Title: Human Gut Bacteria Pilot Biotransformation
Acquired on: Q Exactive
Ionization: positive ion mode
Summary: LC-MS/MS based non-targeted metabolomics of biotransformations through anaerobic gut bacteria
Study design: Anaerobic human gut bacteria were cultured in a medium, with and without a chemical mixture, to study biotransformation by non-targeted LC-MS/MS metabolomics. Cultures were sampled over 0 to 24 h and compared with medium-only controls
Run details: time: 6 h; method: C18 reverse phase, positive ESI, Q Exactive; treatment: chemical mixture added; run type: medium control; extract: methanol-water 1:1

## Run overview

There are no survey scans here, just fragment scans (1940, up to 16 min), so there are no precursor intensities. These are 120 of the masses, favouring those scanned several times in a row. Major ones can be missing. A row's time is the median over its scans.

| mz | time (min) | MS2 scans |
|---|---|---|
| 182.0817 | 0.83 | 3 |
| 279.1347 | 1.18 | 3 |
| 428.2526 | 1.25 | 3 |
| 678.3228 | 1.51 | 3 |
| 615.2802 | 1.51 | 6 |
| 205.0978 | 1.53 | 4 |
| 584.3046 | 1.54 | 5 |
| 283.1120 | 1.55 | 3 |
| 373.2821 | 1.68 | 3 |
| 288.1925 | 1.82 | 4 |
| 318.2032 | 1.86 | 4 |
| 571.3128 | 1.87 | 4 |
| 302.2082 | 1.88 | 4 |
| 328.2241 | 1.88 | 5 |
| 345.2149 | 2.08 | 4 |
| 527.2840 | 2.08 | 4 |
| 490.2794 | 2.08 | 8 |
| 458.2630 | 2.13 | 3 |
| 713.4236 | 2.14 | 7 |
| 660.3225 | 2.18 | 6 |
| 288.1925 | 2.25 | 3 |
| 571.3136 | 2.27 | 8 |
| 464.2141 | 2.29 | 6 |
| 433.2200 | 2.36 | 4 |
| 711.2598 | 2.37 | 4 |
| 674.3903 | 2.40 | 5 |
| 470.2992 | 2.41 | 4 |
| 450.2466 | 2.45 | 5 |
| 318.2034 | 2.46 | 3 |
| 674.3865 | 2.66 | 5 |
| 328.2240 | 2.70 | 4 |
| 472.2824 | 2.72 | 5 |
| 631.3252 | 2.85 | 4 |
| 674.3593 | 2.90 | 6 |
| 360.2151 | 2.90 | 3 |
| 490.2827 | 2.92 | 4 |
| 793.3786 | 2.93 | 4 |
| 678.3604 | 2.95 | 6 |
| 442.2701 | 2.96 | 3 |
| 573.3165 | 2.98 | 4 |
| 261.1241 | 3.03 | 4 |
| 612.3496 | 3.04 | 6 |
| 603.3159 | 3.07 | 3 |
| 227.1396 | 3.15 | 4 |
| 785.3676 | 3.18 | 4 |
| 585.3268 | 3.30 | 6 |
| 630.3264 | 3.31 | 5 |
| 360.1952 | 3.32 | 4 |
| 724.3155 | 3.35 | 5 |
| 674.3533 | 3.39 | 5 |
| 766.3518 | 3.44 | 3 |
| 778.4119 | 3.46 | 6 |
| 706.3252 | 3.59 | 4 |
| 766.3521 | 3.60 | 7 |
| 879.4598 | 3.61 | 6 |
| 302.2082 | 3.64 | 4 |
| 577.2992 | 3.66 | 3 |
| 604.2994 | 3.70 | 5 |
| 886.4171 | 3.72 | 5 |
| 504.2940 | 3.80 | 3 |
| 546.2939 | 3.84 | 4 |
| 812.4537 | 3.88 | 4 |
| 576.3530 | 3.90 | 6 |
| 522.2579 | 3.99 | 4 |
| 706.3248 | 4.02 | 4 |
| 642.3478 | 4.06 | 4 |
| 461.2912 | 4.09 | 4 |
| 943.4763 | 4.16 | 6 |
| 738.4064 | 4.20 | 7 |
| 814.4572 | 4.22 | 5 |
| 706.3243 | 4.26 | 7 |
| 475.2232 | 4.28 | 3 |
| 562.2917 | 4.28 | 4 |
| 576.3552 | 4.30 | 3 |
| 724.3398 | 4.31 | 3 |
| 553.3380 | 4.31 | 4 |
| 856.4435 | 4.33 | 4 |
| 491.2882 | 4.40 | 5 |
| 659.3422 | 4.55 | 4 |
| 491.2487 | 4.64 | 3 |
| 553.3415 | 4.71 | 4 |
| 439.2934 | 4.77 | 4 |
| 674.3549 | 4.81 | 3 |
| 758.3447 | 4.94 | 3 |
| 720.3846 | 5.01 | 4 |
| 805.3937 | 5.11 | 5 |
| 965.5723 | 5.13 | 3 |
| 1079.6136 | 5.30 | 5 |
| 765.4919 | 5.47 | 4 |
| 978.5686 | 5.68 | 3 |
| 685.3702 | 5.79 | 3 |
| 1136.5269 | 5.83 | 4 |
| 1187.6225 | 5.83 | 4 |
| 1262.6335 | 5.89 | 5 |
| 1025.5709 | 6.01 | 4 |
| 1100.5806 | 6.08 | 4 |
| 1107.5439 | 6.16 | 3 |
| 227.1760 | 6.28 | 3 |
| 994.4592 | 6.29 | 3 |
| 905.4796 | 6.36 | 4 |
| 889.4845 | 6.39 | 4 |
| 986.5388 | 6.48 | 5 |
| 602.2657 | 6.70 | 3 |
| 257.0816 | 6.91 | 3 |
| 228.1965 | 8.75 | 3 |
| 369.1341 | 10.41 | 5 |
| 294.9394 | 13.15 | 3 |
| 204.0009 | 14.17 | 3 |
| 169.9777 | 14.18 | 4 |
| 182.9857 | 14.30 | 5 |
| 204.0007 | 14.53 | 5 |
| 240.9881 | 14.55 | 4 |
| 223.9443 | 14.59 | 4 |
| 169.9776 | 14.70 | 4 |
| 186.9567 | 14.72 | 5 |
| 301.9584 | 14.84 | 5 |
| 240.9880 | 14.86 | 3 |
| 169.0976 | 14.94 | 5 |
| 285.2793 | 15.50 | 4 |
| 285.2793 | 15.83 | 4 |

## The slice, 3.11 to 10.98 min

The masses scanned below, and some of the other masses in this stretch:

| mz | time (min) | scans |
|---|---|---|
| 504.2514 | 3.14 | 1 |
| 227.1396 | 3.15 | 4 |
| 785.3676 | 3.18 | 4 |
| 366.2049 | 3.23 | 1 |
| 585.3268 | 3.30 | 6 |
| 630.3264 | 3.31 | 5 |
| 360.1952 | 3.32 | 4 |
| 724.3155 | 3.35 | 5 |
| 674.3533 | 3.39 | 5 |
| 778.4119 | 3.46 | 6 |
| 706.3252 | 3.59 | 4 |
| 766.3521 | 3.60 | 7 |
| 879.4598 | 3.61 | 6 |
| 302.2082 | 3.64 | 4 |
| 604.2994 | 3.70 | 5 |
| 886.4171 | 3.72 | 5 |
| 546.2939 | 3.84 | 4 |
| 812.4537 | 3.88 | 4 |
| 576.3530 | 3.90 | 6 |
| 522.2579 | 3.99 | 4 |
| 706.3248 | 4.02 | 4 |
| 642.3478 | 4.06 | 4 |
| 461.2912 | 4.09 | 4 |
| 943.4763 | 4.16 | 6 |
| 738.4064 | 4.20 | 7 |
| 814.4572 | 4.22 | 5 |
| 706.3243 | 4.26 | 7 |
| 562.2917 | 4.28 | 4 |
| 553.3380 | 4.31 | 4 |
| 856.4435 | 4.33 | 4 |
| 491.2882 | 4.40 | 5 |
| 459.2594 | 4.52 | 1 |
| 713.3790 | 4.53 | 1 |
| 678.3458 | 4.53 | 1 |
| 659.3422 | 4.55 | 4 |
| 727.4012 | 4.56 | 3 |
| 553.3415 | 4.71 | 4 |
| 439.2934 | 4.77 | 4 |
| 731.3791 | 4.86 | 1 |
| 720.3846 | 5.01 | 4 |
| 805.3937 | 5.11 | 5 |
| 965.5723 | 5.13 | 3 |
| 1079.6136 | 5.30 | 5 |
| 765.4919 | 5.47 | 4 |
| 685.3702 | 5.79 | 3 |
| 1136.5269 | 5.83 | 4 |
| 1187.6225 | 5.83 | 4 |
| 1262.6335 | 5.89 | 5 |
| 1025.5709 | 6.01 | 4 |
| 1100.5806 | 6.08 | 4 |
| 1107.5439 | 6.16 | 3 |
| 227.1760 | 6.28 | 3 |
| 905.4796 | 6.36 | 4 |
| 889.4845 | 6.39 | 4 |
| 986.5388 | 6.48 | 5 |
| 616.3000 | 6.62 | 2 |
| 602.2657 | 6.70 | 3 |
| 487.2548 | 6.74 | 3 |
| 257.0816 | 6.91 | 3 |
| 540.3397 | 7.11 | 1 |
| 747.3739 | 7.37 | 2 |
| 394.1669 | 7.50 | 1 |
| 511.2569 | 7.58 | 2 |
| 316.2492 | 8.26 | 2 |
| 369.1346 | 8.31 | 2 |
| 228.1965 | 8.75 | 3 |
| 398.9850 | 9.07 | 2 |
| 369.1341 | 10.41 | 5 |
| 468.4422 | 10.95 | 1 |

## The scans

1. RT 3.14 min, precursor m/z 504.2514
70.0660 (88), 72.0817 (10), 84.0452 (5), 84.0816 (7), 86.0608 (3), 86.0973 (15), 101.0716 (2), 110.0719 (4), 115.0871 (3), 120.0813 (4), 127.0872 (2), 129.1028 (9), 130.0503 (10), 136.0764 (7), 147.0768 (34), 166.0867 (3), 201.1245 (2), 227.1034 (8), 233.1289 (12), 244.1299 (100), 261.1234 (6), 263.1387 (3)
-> Small ions: 147.0768 C5H11N2O3+, 136.0764 C8H10NO+, 130.0503 C5H8NO3+, 129.1028 C6H13N2O+, 86.0973 C5H12N+, 84.0816 C5H10N+, 72.0817 C4H10N+, 70.0660 C4H8N+. Often a marker: 86.0973 (leucine or isoleucine immonium), 70.0660 (proline immonium); isomers are possible. Ranked ion formulas (unconfirmed): C29H34N3O5+, score 0.18. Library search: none.

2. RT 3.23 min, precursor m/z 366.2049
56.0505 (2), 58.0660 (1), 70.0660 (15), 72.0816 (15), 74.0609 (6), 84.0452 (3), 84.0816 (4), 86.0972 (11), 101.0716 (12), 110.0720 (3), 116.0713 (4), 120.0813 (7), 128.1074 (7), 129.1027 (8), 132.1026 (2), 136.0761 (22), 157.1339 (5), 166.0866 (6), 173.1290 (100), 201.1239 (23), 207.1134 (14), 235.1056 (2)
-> [M+H]+ of C18H27N3O5; a weak lead is Thr-Val-Phe, CC(C)C(NC(=O)C(N)C(C)O)C(=O)NC(Cc1ccccc1)C(=O)O or something close to it. Likely class: Polypeptides.
Annotated peaks:
  70.0660 C4H8N+
  72.0816 C4H10N+
  74.0609 C3H8NO+
  84.0816 C5H10N+
  86.0972 C5H12N+
  101.0716 C4H9N2O+
  120.0813 C8H10N+
  128.1074 C7H14NO+
  129.1027 C6H13N2O+
  136.0761 C8H10NO+
  157.1339 C8H17N2O+
  166.0866 C9H12NO2+
  173.1290 C8H17N2O2+
  201.1239 C9H17N2O3+
  207.1134 C11H15N2O2+

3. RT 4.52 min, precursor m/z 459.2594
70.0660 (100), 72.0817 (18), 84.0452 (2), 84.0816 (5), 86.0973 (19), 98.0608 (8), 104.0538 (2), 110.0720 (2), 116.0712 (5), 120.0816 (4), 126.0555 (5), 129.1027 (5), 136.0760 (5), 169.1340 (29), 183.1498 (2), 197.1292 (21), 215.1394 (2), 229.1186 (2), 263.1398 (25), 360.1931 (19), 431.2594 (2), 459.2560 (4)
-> Tentative composition C24H35N4O5+. This scan alone may not settle the call.
Annotated peaks:
  70.0660 C4H8N+
  72.0817 C4H10N+
  84.0816 C5H10N+
  86.0973 C5H12N+
  98.0608 C5H8NO+
  116.0712 C5H10NO2+
  120.0816 C8H10N+
  126.0555 C6H8NO2+
  129.1027 C6H13N2O+
  136.0760 C8H10NO+
  169.1340 C9H17N2O+
  197.1292 C10H17N2O2+
  263.1398 C14H19N2O3+
  360.1931 C19H26N3O4+
Possible structures for C24H34N4O5 [M+H]+ (probability):
  0.14 CC(C)C(N)C(=O)N1CCCC1C(=O)N1CCCC1C(=O)NC(Cc1ccccc1)C(=O)O (in silico)
  0.86 something else

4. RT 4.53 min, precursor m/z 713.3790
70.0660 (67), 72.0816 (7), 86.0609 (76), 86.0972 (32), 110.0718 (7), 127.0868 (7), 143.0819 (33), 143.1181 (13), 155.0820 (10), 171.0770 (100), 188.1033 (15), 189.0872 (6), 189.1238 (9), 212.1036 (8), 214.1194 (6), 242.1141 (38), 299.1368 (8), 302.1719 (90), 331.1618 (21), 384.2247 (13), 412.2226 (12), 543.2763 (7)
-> Small ions: 171.0770 C7H11N2O3+, 155.0820 C7H11N2O2+, 143.0819 C6H11N2O2+, 110.0718 C5H8N3+, 86.0972 C5H12N+, 86.0609 C4H8NO+, 72.0816 C4H10N+, 70.0660 C4H8N+. Often a marker: 86.0972 (leucine or isoleucine immonium), 70.0660 (proline immonium); isomers are possible. No formula scored well. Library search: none.

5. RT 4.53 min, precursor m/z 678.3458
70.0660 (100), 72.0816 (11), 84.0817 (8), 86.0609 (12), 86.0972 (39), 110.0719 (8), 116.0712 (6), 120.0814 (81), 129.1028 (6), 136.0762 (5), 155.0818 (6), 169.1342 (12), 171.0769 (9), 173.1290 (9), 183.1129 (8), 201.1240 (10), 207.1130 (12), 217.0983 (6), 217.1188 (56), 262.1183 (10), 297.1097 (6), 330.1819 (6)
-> Small ions: 173.1290 C8H17N2O2+, 171.0769 C7H11N2O3+, 169.1342 C9H17N2O+, 136.0762 C8H10NO+, 129.1028 C6H13N2O+, 120.0814 C8H10N+, 116.0712 C5H10NO2+, 86.0972 C5H12N+, 86.0609 C4H8NO+, 84.0817 C5H10N+, 72.0816 C4H10N+, 70.0660 C4H8N+. Often a marker: 120.0814 (phenylalanine immonium), 86.0972 (leucine or isoleucine immonium), 70.0660 (proline immonium); isomers are possible. No formula scored well. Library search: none.

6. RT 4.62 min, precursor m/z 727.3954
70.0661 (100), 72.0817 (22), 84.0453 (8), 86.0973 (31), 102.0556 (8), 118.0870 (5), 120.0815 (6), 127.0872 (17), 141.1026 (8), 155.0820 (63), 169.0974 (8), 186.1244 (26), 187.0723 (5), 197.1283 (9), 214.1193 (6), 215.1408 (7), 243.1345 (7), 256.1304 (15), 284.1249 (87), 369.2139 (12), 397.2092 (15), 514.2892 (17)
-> Small ions: 155.0820 C7H11N2O2+, 141.1026 C7H13N2O+, 127.0872 C6H11N2O+, 120.0815 C8H10N+, 102.0556 C4H8NO2+, 86.0973 C5H12N+, 84.0453 C4H6NO+, 72.0817 C4H10N+, 70.0661 C4H8N+. Often a marker: 86.0973 (leucine or isoleucine immonium), 70.0661 (proline immonium); isomers are possible. No formula scored well. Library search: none.

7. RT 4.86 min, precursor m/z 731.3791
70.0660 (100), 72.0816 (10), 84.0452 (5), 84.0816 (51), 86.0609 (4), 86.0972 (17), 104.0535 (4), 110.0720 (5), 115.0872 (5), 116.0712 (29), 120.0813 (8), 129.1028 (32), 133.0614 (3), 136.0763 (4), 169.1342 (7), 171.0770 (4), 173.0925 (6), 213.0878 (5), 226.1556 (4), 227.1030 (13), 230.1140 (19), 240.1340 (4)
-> Small ions: 173.0925 C7H13N2O3+, 169.1342 C9H17N2O+, 129.1028 C6H13N2O+, 120.0813 C8H10N+, 116.0712 C5H10NO2+, 86.0972 C5H12N+, 84.0816 C5H10N+, 84.0452 C4H6NO+, 72.0816 C4H10N+, 70.0660 C4H8N+. Often a marker: 86.0972 (leucine or isoleucine immonium), 84.0816 (lysine or pipecolate immonium), 70.0660 (proline immonium); isomers are possible. No formula scored well. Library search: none.

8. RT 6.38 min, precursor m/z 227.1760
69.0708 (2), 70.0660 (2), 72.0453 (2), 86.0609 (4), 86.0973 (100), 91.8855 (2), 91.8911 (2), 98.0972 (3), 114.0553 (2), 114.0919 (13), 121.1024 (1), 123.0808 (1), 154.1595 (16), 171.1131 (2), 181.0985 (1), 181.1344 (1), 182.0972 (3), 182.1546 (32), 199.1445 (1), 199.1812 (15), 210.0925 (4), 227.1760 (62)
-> Ion formula C12H23N2O2+; adduct and structure open. Likely class: Carboxylic acids and derivatives.
Annotated peaks:
  86.0609 C4H8NO+
  86.0973 C5H12N+
  114.0919 C6H12NO+
  154.1595 C10H20N+
  182.1546 C11H20NO+
  199.1812 C11H23N2O+
  227.1760 C12H23N2O2+ precursor

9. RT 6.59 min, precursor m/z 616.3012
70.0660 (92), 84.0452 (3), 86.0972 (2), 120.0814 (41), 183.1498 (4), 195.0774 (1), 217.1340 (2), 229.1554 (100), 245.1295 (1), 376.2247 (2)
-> Ion formula C30H42N5O9+; adduct and structure open.
Annotated peaks:
  70.0660 C4H8N+
  120.0814 C8H10N+
  229.1554 C11H21N2O3+

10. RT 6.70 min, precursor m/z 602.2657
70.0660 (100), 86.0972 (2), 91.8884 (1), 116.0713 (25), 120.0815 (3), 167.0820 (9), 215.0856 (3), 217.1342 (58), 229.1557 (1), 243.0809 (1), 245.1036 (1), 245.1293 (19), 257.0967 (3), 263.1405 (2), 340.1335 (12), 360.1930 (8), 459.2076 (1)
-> Likely formula C29H39N5O7S ([M+H]+, ion C29H40N5O7S+).
Annotated peaks:
  70.0660 C4H8N+
  116.0713 C5H10NO2+
  167.0820 C8H11N2O2+
  217.1342 C13H17N2O+
  245.1293 C14H17N2O2+
  340.1335 C15H22N3O4S+
Possible structures for C29H39N5O7S [M+H]+ (probability):
  0.21 CSCCC(NC(=O)C1CCC(=O)N1)C(=O)N1CCCC1C(=O)NC(Cc1ccccc1)C(=O)N1CCCC1C(=O)O (in silico)
  0.79 something else

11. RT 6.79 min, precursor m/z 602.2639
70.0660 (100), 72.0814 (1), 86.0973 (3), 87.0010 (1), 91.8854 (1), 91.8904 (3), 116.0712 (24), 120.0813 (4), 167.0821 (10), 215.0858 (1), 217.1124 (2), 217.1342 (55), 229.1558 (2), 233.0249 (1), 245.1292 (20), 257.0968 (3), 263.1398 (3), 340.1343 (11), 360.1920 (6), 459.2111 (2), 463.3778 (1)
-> Likely formula C29H39N5O7S ([M+H]+, ion C29H40N5O7S+). Likely class: Polypeptides.
Annotated peaks:
  70.0660 C4H8N+
  116.0712 C5H10NO2+
  120.0813 C8H10N+
  167.0821 C8H11N2O2+
  217.1342 C13H17N2O+
  245.1292 C14H17N2O2+
  340.1343 C15H22N3O4S+
Possible structures for C29H39N5O7S [M+H]+ (probability):
  0.21 CSCCC(NC(=O)C1CCC(=O)N1)C(=O)N1CCCC1C(=O)NC(Cc1ccccc1)C(=O)N1CCCC1C(=O)O (in silico)
  0.79 something else

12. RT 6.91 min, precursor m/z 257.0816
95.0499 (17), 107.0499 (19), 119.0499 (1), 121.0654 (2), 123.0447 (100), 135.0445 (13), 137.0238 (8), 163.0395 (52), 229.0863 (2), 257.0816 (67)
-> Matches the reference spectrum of Dihydrodaidzein. Formula C15H12O4, ion [M+H]+, structure O=C1c2ccc(O)cc2OCC1c1ccc(O)cc1. Belongs to Phenylpropanoids and polyketides / Isoflavonoids.
Annotated peaks:
  95.0499 C6H7O+ (*c1ccc(O)cc1)
  107.0499 C7H7O+
  121.0654 C8H9O+
  123.0447 C7H7O2+
  135.0445 C8H7O2+
  137.0238 C7H5O3+
  163.0395 C9H7O3+ (*C1COc2cc(O)ccc2C1=O)
  229.0863 C14H13O3+
  257.0816 C15H13O4+ precursor

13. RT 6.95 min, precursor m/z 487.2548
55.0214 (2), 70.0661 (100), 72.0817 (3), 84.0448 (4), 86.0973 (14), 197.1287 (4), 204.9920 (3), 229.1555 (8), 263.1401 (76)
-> Ion formula C25H35N4O6+; adduct and structure open.
Annotated peaks:
  70.0661 C4H8N+
  86.0973 C5H12N+
  197.1287 C10H17N2O2+
  229.1555 C11H21N2O3+
  263.1401 C14H19N2O3+

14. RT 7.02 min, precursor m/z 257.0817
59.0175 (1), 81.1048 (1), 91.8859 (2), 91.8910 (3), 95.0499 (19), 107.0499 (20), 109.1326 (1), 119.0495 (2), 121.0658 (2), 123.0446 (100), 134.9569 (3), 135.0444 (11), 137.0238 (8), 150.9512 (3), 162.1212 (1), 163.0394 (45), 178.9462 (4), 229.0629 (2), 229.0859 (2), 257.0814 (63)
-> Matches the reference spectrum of Dihydrodaidzein. Formula C15H12O4, ion [M+H]+, structure O=C1c2ccc(O)cc2OCC1c1ccc(O)cc1.
Annotated peaks:
  95.0499 C6H7O+ (*c1ccc(O)cc1)
  107.0499 C7H7O+
  121.0658 C8H9O+
  123.0446 C7H7O2+
  135.0444 C8H7O2+
  137.0238 C7H5O3+
  163.0394 C9H7O3+ (*C1COc2cc(O)ccc2C1=O)
  229.0859 C14H13O3+
  257.0814 C15H13O4+ precursor

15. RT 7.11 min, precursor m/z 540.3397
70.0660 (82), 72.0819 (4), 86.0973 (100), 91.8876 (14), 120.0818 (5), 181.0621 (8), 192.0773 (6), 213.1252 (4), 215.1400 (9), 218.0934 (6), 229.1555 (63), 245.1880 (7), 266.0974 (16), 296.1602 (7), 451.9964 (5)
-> Small ions: 120.0818 C8H10N+, 86.0973 C5H12N+, 70.0660 C4H8N+. Often a marker: 86.0973 (leucine or isoleucine immonium), 70.0660 (proline immonium); isomers are possible. No formula scored well. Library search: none.

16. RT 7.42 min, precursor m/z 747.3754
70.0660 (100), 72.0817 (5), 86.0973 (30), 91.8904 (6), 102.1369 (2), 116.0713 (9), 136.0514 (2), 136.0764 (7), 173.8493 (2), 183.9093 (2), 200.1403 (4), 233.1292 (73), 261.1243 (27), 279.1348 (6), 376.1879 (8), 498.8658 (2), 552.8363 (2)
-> Ion formula C39H51N6O9+; adduct and structure open.
Annotated peaks:
  70.0660 C4H8N+
  72.0817 C4H10N+
  86.0973 C5H12N+
  116.0713 C5H10NO2+
  136.0764 C8H10NO+
  200.1403 C9H18N3O2+
  233.1292 C13H17N2O2+
  261.1243 C14H17N2O3+
  279.1348 C14H19N2O4+
  376.1879 C19H26N3O5+

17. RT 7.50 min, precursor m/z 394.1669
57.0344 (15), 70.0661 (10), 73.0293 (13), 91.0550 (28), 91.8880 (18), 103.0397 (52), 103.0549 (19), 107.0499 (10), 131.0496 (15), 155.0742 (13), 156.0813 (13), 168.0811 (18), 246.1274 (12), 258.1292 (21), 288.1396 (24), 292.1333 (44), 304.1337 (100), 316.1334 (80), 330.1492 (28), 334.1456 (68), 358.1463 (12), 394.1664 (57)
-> Likely formula C23H23NO5 ([M+H]+, ion C23H24NO5+).
Annotated peaks:
  57.0344 C3H5O+
  70.0661 C4H8N+
  73.0293 C3H5O2+
  91.0550 C7H7+
  103.0397 C4H7O3+
  103.0549 C8H7+
  107.0499 C7H7O+
  131.0496 C9H7O+
  155.0742 C11H9N+•
  156.0813 C11H10N+
  168.0811 C12H10N+
  258.1292 C19H16N+
  288.1396 C20H18NO+
  292.1333 C19H18NO2+
  304.1337 C20H18NO2+
  316.1334 C21H18NO2+
  330.1492 C22H20NO2+
  334.1456 C21H20NO3+
  358.1463 C23H20NO3+
  394.1664 C23H24NO5+ precursor

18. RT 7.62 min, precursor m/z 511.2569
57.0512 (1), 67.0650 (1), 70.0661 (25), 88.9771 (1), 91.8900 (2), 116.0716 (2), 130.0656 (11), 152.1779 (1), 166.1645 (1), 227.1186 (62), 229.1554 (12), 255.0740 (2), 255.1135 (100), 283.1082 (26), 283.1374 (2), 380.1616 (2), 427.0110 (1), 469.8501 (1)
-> Likely formula C27H34N4O6 ([M+H]+, ion C27H35N4O6+).
Annotated peaks:
  70.0661 C4H8N+
  130.0656 C9H8N+
  227.1186 C14H15N2O+
  229.1554 C11H21N2O3+
  255.1135 C15H15N2O2+
  283.1082 C16H15N2O3+

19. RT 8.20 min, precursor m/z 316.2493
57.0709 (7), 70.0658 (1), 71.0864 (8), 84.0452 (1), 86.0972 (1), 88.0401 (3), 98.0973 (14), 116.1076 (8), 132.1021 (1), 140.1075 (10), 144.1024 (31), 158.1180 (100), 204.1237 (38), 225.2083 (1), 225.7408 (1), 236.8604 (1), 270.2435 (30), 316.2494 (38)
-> Ion formula C17H34NO4+; adduct and structure open. Likely class: Carboxylic acids and derivatives.
Annotated peaks:
  57.0709 C4H9+
  71.0864 C5H11+
  98.0973 C6H12N+
  116.1076 C6H14NO+
  140.1075 C8H14NO+
  144.1024 C7H14NO2+
  158.1180 C8H16NO2+
  204.1237 C9H18NO4+
  270.2435 C16H32NO2+
  316.2494 C17H34NO4+ precursor

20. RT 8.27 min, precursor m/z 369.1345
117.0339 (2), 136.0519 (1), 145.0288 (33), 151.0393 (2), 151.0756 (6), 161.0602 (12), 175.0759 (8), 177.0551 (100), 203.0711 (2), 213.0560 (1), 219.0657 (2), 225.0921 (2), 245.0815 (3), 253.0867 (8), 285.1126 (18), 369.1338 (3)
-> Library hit: curcumin; C21H20O6; [M+H]+; C(=CC(=O)CC(=O)C=Cc1ccc(O)c(OC)c1)c1ccc(O)c(OC)c1. The spectrum does not separate it from COc1cc(C=CC(=O)C=C(O)C=Cc2ccc(O)c(OC)c2)ccc1O.
Annotated peaks:
  117.0339 C8H5O+
  145.0288 C9H5O2+
  151.0393 C8H7O3+
  151.0756 C9H11O2+
  161.0602 C10H9O2+
  175.0759 C11H11O2+
  177.0551 C10H9O3+
  203.0711 C12H11O3+
  213.0560 C13H9O3+
  219.0657 C12H11O4+
  225.0921 C15H13O2+
  245.0815 C14H13O4+
  253.0867 C16H13O3+
  285.1126 C17H17O4+
  369.1338 C21H21O6+ precursor

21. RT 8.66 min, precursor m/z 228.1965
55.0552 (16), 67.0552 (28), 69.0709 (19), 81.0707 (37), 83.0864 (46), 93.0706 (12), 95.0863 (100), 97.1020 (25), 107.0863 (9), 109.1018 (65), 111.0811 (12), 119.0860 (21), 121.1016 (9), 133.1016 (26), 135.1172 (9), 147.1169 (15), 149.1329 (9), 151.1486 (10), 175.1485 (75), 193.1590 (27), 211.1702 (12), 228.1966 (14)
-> Ion formula C13H26NO2+; adduct and structure open. Likely class: Fatty Acyls.
Annotated peaks:
  55.0552 C4H7+
  67.0552 C5H7+
  69.0709 C5H9+
  81.0707 C6H9+
  83.0864 C6H11+
  93.0706 C7H9+
  95.0863 C7H11+
  97.1020 C7H13+
  107.0863 C8H11+
  109.1018 C8H13+
  111.0811 C7H11O+
  119.0860 C9H11+
  121.1016 C9H13+
  133.1016 C10H13+
  135.1172 C10H15+
  147.1169 C11H15+
  149.1329 C11H17+
  151.1486 C11H19+
  175.1485 C13H19+
  193.1590 C13H21O+
  211.1702 C13H23O2+
  228.1966 C13H26NO2+ precursor

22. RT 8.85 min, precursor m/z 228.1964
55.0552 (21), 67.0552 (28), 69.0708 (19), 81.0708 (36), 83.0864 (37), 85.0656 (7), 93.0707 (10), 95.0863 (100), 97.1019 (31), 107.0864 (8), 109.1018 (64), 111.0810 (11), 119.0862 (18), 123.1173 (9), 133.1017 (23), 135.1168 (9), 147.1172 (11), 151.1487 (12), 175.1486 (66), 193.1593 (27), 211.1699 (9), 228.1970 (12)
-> Ion formula C13H26NO2+; adduct and structure open.
Annotated peaks:
  55.0552 C4H7+
  67.0552 C5H7+
  69.0708 C5H9+
  81.0708 C6H9+
  83.0864 C6H11+
  85.0656 C5H9O+
  93.0707 C7H9+
  95.0863 C7H11+
  97.1019 C7H13+
  107.0864 C8H11+
  109.1018 C8H13+
  111.0810 C7H11O+
  119.0862 C9H11+
  123.1173 C9H15+
  133.1017 C10H13+
  135.1168 C10H15+
  147.1172 C11H15+
  151.1487 C11H19+
  175.1486 C13H19+
  193.1593 C13H21O+
  211.1699 C13H23O2+
  228.1970 C13H26NO2+ precursor

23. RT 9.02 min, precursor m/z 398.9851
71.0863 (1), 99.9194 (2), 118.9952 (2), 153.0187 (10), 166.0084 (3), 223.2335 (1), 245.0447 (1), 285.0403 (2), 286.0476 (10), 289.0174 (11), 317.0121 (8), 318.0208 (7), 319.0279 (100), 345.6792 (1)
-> Likely formula C15H10O9S2 ([M+H]+, ion C15H11O9S2+).
Annotated peaks:
  153.0187 C7H5O4+
  286.0476 C15H10O6+•
  289.0174 C14H9O5S+
  317.0121 C15H9O6S+
  319.0279 C15H11O6S+
Possible structures for C15H10O9S2 [M+H]+ (probability):
  0.13 O=c1cc(-c2ccc(O)c(O)c2SS(=O)(=O)O)oc2cc(O)cc(O)c12 (in silico)
  0.87 something else

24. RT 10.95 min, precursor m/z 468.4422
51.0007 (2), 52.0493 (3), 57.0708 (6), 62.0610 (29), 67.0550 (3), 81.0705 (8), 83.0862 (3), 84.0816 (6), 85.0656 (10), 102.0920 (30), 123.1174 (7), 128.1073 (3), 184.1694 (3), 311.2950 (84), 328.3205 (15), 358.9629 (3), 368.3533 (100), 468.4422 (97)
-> Likely CCCCCCCCCCCCCCCCCC(=O)OCCN1C(C)(C)CC(O)CC1(C)C or a close isomer (C29H57NO3, [M+H]+). Likely class: Fatty Acyls.
Annotated peaks:
  57.0708 C4H9+
  62.0610 C2H8NO+
  81.0705 C6H9+
  84.0816 C5H10N+
  85.0656 C5H9O+
  102.0920 C5H12NO+
  123.1174 C9H15+
  311.2950 C20H39O2+
  368.3533 C23H46NO2+
  468.4422 C29H58NO3+ precursor

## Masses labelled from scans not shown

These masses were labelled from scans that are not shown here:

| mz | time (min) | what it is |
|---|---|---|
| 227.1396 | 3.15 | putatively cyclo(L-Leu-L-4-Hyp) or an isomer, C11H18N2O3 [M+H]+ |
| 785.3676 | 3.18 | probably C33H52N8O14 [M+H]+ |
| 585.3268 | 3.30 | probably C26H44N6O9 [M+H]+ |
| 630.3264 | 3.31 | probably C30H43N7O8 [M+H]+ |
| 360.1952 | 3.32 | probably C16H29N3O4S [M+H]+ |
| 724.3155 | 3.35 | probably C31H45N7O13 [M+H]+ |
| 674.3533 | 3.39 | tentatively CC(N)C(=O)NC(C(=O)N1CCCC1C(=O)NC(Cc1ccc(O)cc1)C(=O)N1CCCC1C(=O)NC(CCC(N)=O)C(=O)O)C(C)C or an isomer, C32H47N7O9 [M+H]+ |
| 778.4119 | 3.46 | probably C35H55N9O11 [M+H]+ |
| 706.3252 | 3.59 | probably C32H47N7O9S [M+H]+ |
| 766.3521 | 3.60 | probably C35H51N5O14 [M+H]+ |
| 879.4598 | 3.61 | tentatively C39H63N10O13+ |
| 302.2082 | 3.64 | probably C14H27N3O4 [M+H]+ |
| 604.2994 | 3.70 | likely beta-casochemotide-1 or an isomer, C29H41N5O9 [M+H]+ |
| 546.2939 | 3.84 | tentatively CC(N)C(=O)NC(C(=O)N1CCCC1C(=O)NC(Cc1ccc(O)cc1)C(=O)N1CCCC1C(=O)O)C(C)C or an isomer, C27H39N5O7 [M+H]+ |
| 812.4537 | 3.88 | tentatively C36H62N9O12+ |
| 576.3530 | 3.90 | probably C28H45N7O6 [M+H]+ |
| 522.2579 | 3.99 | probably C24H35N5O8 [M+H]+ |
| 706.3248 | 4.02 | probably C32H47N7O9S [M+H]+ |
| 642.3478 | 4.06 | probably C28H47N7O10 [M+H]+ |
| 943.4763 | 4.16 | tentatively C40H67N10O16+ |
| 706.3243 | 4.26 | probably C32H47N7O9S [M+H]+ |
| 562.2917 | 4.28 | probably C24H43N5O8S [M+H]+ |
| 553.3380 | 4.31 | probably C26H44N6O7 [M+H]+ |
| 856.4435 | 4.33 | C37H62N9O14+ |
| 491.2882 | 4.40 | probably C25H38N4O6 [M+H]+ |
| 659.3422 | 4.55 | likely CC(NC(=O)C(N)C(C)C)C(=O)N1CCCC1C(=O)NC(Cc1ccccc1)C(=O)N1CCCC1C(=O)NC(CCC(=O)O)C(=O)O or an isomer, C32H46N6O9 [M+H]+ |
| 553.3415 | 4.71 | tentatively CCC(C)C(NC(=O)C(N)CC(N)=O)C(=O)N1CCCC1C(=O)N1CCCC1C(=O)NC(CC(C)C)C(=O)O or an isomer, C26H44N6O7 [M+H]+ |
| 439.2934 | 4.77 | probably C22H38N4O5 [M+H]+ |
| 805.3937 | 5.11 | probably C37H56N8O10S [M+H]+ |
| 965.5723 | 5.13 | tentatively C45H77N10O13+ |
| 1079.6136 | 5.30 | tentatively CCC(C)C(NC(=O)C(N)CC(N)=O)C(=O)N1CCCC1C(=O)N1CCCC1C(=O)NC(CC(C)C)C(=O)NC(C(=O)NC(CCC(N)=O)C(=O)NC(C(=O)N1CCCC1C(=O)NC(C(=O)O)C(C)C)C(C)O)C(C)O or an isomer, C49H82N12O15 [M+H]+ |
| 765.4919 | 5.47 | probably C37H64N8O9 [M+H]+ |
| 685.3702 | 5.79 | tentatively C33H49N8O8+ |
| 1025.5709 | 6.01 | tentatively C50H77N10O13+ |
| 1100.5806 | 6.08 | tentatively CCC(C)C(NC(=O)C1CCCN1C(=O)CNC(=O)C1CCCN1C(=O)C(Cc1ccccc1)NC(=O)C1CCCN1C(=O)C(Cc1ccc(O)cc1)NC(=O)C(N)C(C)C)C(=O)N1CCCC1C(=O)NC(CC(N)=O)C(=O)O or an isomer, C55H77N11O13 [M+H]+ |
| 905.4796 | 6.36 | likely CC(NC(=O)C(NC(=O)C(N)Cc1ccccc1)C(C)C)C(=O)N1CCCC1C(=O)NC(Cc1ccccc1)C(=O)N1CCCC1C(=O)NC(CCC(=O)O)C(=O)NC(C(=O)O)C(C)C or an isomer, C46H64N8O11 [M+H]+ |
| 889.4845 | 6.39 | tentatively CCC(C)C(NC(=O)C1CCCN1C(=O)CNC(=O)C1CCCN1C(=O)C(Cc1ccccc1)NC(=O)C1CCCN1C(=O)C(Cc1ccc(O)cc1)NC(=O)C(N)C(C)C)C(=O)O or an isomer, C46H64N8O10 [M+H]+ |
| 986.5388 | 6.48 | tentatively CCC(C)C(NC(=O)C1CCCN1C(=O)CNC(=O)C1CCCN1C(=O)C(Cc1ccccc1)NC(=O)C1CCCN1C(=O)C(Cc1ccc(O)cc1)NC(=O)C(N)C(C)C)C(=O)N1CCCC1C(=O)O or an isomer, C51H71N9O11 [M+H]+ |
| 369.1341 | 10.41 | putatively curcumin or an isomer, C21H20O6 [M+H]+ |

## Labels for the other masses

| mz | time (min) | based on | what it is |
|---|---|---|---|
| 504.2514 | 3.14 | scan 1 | unassigned |
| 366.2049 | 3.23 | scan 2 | tentatively Thr-Val-Phe or an isomer, C18H27N3O5 [M+H]+ |
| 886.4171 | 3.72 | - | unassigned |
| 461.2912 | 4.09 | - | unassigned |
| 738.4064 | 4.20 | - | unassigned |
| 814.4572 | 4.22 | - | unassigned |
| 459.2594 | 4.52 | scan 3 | tentatively C24H35N4O5+ |
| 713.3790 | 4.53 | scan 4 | unassigned |
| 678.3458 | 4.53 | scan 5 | unassigned |
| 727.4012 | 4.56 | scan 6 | unassigned |
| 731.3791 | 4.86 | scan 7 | unassigned |
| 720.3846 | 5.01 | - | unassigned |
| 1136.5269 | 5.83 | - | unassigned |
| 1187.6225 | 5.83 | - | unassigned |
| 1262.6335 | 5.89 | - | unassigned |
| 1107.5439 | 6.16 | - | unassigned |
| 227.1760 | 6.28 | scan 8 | C12H23N2O2+ |
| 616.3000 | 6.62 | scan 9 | C30H42N5O9+ |
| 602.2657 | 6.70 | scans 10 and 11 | probably C29H39N5O7S [M+H]+ |
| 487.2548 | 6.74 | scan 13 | C25H35N4O6+ |
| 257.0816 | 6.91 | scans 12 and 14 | putatively Dihydrodaidzein, C15H12O4 [M+H]+ |
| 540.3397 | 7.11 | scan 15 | unassigned |
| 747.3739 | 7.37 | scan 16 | C39H51N6O9+ |
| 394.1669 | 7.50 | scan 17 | probably C23H23NO5 [M+H]+ |
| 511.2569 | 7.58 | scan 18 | probably C27H34N4O6 [M+H]+ |
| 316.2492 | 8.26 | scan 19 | C17H34NO4+ |
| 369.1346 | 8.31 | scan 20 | putatively curcumin or an isomer, C21H20O6 [M+H]+ |
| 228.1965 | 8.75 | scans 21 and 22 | C13H26NO2+ |
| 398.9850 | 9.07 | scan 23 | probably C15H10O9S2 [M+H]+ |
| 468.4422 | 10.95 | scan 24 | likely CCCCCCCCCCCCCCCCCC(=O)OCCN1C(C)(C)CC(O)CC1(C)C or an isomer, C29H57NO3 [M+H]+, usually a lab contaminant |